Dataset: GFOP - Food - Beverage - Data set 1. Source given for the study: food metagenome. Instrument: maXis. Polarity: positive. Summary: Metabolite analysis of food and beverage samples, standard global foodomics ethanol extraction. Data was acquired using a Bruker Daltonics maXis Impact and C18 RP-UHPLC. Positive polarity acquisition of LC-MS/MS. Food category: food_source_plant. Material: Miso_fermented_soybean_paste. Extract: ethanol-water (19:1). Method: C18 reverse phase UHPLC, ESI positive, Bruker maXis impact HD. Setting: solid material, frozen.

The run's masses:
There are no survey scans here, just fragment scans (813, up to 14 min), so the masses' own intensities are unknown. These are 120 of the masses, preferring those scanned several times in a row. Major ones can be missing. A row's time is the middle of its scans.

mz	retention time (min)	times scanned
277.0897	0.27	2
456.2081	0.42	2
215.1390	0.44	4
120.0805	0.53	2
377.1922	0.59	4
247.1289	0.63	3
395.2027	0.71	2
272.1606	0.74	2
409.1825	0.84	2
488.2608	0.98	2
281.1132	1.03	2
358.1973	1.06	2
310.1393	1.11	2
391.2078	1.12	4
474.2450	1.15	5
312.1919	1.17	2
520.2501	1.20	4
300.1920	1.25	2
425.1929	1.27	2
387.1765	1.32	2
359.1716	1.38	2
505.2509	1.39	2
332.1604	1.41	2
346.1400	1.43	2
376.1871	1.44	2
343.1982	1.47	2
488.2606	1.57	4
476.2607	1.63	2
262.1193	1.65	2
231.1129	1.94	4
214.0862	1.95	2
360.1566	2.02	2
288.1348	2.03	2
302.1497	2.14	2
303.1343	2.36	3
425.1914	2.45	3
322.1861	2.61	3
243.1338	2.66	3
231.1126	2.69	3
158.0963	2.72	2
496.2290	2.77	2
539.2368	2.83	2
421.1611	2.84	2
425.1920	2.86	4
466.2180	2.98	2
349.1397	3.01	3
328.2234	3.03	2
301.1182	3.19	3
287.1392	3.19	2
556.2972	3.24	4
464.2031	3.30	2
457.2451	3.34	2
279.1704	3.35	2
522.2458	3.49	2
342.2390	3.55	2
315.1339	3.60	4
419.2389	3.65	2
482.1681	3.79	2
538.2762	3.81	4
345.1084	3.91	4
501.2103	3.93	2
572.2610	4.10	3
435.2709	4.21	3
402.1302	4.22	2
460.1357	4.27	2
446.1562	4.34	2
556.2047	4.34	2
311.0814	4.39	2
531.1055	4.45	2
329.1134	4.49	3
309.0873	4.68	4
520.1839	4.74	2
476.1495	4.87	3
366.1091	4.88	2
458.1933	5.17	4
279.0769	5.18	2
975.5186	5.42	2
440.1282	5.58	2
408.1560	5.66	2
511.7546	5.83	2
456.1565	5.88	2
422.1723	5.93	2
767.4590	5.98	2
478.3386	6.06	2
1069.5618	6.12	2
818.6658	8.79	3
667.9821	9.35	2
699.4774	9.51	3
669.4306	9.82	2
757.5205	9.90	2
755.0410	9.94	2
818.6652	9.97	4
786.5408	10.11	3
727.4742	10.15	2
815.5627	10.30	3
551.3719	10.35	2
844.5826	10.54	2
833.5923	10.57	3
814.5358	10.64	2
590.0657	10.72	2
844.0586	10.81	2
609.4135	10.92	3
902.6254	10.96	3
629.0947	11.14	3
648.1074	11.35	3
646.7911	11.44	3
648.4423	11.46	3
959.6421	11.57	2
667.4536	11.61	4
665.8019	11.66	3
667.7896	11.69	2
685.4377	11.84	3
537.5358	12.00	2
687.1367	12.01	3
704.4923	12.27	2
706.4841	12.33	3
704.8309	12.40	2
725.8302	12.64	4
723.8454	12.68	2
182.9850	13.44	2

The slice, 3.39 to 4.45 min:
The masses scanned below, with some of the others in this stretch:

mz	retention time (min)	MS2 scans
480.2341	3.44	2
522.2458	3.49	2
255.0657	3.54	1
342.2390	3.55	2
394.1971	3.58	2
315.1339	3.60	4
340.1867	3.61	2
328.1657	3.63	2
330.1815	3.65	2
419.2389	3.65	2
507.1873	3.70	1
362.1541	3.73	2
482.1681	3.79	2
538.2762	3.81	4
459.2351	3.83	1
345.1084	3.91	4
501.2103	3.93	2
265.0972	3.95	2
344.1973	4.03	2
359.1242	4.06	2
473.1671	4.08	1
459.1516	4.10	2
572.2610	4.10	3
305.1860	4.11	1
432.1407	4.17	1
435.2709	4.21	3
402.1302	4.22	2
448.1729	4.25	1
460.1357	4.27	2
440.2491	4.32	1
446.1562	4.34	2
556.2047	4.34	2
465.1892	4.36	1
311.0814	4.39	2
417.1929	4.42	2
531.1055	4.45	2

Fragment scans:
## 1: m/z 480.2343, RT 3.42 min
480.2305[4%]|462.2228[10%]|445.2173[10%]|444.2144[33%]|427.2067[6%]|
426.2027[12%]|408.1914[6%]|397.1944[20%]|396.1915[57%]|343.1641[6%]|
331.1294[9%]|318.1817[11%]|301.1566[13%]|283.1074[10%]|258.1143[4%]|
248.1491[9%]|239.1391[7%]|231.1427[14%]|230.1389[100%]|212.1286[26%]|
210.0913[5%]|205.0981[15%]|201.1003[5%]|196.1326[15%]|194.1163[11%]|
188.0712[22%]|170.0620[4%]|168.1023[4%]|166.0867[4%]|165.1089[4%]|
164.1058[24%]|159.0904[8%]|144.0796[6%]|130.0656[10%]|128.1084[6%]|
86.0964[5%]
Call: C23H34N3O8+; most likely C23H33N3O8 as [M+H]+. No structure assigned. Estimated probability 0.94. Class: Carboxylic acids and derivatives.
Peak formulas, by exact mass: 480.2305 C23H34N3O8+ (precursor); 462.2228 C23H32N3O7+ (loss of H2O); 426.2027 C23H28N3O5+ (loss of 3 H2O); 408.1914 C23H26N3O4+; 396.1915 C22H26N3O4+; 343.1641 C19H23N2O4+; 331.1294 C17H19N2O5+; 318.1817 C17H24N3O3+; 301.1566 C20H19N3+•; 248.1491 C11H22NO5+; 239.1391 C12H19N2O3+; 230.1389 C11H20NO4+; 212.1286 C11H18NO3+; 210.0913 C14H12NO+; 196.1326 C11H18NO2+; 188.0712 C11H10NO2+; 168.1023 C9H14NO2+; 166.0867 C9H12NO2+; 164.1058 C10H14NO+; 130.0656 C9H8N+; 86.0964 C5H12N+
Chance of each structure for C23H33N3O8 [M+H]+: CC(C)CC(NCC(=O)C(O)C(O)C(O)CO)C(=O)NC(Cc1c[nH]c2ccccc12)C(=O)O (in silico) (0.15); CCC(C)C(NCC(=O)C(O)C(O)C(O)CO)C(=O)NC(Cc1c[nH]c2ccccc12)C(=O)O (in silico) (0.04); something else (0.81)

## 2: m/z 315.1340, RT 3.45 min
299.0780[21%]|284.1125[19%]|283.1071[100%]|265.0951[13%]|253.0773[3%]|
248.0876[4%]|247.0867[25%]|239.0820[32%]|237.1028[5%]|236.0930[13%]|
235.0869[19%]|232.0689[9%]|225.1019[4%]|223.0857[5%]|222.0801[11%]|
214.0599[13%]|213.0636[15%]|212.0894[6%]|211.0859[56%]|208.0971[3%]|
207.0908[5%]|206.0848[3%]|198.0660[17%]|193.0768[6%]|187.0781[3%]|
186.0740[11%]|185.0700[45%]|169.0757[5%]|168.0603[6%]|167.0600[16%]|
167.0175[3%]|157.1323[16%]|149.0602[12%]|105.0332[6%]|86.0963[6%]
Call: C17H19N2O4+; most likely C17H18N2O4 as [M+H]+. No structure assigned. Estimated probability 0.97. Class: Harmala alkaloids.
Peak formulas, by exact mass: 283.1071 C16H15N2O3+ (loss of CH4O); 247.0867 C16H11N2O+; 239.0820 C14H11N2O2+ (loss of C3H8O2); 237.1028 C15H13N2O+ (loss of C2H6O3); 235.0869 C15H11N2O+; 225.1019 C14H13N2O+ (loss of C3H6O3); 211.0859 C13H11N2O+; 207.0908 C14H11N2+; 193.0768 C13H9N2+; 185.0700 C11H9N2O+; 169.0757 C11H9N2+; 167.0600 C11H7N2+; 149.0602 C9H9O2+; 105.0332 C7H5O+; 86.0963 C5H12N+
Chance of each structure for C17H18N2O4 [M+H]+: COC(CC(=O)c1nccc2c1[nH]c1ccccc12)C(O)CO (in silico) (0.13); something else (0.87)

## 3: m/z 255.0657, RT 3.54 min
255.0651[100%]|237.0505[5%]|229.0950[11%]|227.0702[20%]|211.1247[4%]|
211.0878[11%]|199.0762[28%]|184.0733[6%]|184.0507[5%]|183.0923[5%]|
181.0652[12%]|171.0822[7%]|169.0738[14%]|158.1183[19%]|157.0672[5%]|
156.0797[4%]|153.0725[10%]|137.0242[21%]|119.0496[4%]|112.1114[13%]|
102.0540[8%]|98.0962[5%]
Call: C15H11O4+; most likely C15H10O4 as [M+H]+. No structure assigned.

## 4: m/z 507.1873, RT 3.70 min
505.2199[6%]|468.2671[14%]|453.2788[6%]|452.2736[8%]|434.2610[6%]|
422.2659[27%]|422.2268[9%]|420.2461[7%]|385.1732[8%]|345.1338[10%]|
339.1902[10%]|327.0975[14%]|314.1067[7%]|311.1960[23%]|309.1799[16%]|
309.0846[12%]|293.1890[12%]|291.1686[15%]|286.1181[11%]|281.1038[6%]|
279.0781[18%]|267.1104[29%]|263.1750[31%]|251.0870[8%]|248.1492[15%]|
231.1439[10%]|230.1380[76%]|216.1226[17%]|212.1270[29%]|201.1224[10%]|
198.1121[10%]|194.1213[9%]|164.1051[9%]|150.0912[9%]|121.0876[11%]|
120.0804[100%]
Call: Low-mass fragments fit 150.0912 C9H12NO+, 120.0804 C8H10N+. Commonly read as 120.0804 (phenylalanine immonium), though other structures fit. Formula: undetermined. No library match.

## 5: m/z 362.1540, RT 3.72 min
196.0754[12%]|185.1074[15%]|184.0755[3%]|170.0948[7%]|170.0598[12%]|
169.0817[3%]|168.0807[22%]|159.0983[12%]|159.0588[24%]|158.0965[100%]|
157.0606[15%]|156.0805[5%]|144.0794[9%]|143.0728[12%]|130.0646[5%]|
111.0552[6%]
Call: C18H24N3O3S+; most likely C18H23N3O3S as [M+H]+. No structure assigned. Estimated probability 0.91. Class: Carboxylic acids and derivatives. This scan alone may not settle the call.
Peak formulas, by exact mass: 185.1074 C12H13N2+; 159.0588 C6H11N2OS+; 158.0965 C11H12N+; 157.0606 C6H9N2O3+; 156.0805 C11H10N+; 143.0728 C10H9N+•; 130.0646 C9H8N+; 111.0552 C5H7N2O+
Chance of each structure for C18H23N3O3S [M+H]+: CSCCC(NC(=O)C1Cc2c([nH]c3ccccc23)C(C)N1)C(=O)O (in silico) (0.16); something else (0.84)

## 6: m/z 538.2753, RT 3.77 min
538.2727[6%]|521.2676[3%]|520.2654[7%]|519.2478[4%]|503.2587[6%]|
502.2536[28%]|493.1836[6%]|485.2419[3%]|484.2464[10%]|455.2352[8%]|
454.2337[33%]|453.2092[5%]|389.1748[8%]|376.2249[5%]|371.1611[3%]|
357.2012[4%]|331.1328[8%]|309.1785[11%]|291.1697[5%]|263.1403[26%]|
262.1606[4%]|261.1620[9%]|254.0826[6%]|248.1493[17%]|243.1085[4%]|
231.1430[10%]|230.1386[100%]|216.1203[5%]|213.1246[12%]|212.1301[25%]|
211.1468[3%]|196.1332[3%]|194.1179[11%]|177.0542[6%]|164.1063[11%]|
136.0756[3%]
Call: C26H40N3O9+; most likely C26H39N3O9 as [M+H]+. No structure assigned. Estimated probability 0.83.
Peak formulas, by exact mass: 538.2727 C26H40N3O9+ (precursor); 520.2654 C26H38N3O8+ (loss of H2O); 502.2536 C26H36N3O7+ (loss of 2 H2O); 454.2337 C25H32N3O5+; 389.1748 C25H25O4+; 357.2012 C17H29N2O6+; 291.1697 C16H23N2O3+; 248.1493 C11H22NO5+; 230.1386 C11H20NO4+; 212.1301 C14H16N2+•; 194.1179 C11H16NO2+; 177.0542 C10H9O3+; 164.1063 C10H14NO+
Chance of each structure for C26H39N3O9 [M+H]+: CC(C)CC(NCC(=O)C(O)C(O)C(O)CO)C(=O)N1CCCC1C(=O)NC(Cc1ccccc1)C(=O)O (in silico) (0.11); CCC(C)C(NCC(=O)C(O)C(O)C(O)CO)C(=O)N1CCCC1C(=O)NC(Cc1ccccc1)C(=O)O (in silico) (0.05); something else (0.84)

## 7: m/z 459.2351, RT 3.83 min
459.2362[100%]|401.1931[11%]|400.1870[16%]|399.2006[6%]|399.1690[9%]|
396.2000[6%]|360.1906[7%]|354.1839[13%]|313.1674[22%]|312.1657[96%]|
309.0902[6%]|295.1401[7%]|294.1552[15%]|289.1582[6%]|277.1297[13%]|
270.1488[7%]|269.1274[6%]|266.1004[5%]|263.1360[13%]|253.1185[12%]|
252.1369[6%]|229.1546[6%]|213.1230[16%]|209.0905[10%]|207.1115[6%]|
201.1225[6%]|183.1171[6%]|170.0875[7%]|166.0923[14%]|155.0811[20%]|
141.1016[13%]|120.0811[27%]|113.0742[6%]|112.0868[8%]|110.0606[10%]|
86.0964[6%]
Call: Low-mass fragments fit 155.0811 C7H11N2O2+, 120.0811 C8H10N+, 112.0868 C5H10N3+, 86.0964 C5H12N+. Commonly read as 120.0811 (phenylalanine immonium), though other structures fit. Formula: undetermined. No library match.

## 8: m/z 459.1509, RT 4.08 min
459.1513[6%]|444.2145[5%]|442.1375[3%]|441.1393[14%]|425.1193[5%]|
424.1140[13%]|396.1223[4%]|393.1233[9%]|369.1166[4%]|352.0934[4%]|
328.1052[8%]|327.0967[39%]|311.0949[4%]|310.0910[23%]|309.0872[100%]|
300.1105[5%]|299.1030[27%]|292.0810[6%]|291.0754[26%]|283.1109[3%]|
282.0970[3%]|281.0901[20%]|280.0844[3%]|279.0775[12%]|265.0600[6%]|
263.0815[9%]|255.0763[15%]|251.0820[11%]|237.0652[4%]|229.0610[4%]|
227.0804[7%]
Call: Neutral losses: H2O to 441.1393, H2O + NH3 to 424.1140. Formula: undetermined. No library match.

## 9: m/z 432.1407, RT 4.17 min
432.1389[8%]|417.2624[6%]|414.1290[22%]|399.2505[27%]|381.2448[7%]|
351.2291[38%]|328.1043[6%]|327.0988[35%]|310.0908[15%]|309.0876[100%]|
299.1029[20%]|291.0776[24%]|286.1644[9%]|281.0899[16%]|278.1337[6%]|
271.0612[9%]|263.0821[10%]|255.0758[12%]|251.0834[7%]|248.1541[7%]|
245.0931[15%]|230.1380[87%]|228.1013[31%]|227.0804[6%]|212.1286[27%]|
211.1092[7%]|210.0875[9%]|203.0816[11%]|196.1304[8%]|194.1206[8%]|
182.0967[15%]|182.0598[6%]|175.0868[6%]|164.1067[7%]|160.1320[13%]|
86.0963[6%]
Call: Composition C20H22N3O8+; not identified further. This scan alone may not settle the call.

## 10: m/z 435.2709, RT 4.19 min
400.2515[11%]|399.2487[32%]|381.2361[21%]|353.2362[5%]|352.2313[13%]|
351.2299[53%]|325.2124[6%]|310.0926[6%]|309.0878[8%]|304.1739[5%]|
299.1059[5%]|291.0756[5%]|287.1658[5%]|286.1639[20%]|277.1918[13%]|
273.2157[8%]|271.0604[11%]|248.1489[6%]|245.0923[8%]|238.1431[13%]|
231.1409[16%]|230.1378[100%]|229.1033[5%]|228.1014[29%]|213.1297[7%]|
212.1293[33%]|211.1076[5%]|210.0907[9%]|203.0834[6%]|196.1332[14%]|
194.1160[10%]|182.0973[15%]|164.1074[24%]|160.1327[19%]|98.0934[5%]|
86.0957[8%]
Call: Neutral losses: 2 H2O to 399.2487. Low-mass fragments fit 160.1327 C8H18NO2+. Formula: undetermined. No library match.

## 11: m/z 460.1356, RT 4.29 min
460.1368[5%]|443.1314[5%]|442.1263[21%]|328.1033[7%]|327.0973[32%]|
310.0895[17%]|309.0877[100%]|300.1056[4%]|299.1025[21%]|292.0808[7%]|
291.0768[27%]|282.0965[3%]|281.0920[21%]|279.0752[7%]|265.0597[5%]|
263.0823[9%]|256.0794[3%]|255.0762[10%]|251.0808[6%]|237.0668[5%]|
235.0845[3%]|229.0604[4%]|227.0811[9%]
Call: C21H22N3O9+; most likely C21H21N3O9 as [M+H]+. No structure assigned.

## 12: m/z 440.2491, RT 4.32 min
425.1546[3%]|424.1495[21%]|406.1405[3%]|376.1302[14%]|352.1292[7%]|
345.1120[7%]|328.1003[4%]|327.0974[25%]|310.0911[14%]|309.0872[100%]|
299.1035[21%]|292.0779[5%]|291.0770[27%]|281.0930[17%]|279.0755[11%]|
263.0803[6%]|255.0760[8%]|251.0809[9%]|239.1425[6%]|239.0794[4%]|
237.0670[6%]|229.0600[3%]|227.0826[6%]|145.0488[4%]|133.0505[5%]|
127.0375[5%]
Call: Composition C19H38NO10+; not identified further. This scan alone may not settle the call. Some main peaks are unassigned, so the spectrum may be mixed.

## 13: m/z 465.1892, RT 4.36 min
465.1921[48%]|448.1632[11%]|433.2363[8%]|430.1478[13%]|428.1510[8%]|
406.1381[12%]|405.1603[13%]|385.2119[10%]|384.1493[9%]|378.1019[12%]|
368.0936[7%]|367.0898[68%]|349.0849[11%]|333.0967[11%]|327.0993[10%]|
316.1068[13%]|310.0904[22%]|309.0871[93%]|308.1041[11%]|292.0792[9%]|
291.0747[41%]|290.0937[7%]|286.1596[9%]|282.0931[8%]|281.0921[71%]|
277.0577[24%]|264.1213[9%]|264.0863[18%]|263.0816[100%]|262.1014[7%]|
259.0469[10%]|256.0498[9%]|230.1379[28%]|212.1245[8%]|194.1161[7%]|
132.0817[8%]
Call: Neutral losses: NH3 to 448.1632. Formula: undetermined. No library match.

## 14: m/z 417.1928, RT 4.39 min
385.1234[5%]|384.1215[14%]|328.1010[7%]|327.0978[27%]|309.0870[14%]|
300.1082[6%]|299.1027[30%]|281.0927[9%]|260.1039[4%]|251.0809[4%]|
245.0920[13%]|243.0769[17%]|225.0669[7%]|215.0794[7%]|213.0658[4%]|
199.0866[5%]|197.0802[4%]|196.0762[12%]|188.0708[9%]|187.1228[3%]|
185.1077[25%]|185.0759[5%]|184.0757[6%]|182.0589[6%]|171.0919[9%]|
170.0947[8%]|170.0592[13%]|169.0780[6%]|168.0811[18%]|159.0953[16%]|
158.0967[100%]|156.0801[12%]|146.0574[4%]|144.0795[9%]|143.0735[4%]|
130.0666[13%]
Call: Low-mass fragments fit 171.0919 C11H11N2+, 158.0967 C11H12N+. Formula: undetermined. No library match.

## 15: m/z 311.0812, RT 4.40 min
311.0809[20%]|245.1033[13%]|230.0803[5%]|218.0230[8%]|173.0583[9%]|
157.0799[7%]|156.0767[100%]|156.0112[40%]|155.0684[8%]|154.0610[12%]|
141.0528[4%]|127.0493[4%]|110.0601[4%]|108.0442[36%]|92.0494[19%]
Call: [M+H]+ of C12H14N4O4S, probably Sulfadimethoxine, COc1cc(NS(=O)(=O)c2ccc(N)cc2)nc(OC)n1. Estimated probability 0.79. Class: Benzene and substituted derivatives.
Peak formulas, by exact mass: 311.0809 C12H15N4O4S+ (precursor); 245.1033 C12H13N4O2+ (loss of H2O2S); 218.0230 C6H8N3O4S+ (loss of C6H7N); 156.0767 C6H10N3O2+; 156.0112 C6H6NO2S+; 154.0610 C6H8N3O2+; 127.0493 C5H7N2O2+; 108.0442 C6H6NO+; 92.0494 C6H6N+
Chance of each structure for C12H14N4O4S [M+H]+: Sulfadimethoxine, COc1cc(NS(=O)(=O)c2ccc(N)cc2)nc(OC)n1 (0.79); sulphamoprine, COc1cc(OC)nc(NS(=O)(=O)c2ccc(N)cc2)n1 (0.09); Sulfadoxine, COc1ncnc(NS(=O)(=O)c2ccc(N)cc2)c1OC (0.05); something else (0.07)

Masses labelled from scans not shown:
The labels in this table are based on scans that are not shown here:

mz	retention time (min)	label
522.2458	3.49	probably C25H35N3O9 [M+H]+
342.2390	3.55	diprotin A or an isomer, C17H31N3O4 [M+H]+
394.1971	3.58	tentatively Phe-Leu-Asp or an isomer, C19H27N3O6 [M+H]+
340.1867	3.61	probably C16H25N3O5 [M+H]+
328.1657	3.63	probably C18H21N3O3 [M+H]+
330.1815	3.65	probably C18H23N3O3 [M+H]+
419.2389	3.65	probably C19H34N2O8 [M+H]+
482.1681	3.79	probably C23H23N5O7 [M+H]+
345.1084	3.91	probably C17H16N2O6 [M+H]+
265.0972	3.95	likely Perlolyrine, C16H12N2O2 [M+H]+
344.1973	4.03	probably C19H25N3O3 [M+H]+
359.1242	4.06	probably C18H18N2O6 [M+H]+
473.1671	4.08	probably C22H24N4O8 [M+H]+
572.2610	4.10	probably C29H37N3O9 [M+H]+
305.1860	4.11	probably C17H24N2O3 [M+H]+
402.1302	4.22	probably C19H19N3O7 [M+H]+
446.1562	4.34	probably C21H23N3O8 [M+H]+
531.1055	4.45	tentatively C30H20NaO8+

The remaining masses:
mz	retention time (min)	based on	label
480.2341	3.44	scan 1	probably C23H33N3O8 [M+H]+
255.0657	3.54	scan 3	probably C15H10O4 [M+H]+
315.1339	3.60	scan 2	probably C17H18N2O4 [M+H]+
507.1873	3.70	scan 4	unknown
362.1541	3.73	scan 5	probably C18H23N3O3S [M+H]+
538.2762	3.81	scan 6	probably C26H39N3O9 [M+H]+
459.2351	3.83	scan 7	unknown
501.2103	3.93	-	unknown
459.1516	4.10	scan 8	unknown
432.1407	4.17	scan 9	probably C20H22N3O8+
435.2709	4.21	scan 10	unknown
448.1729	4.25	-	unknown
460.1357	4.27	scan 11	probably C21H21N3O9 [M+H]+
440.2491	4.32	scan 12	probably C19H38NO10+ (the spectrum may be mixed)
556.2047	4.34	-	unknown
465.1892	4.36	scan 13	unknown
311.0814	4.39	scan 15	likely Sulfadimethoxine, C12H14N4O4S [M+H]+, often an added standard
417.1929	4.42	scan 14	unknown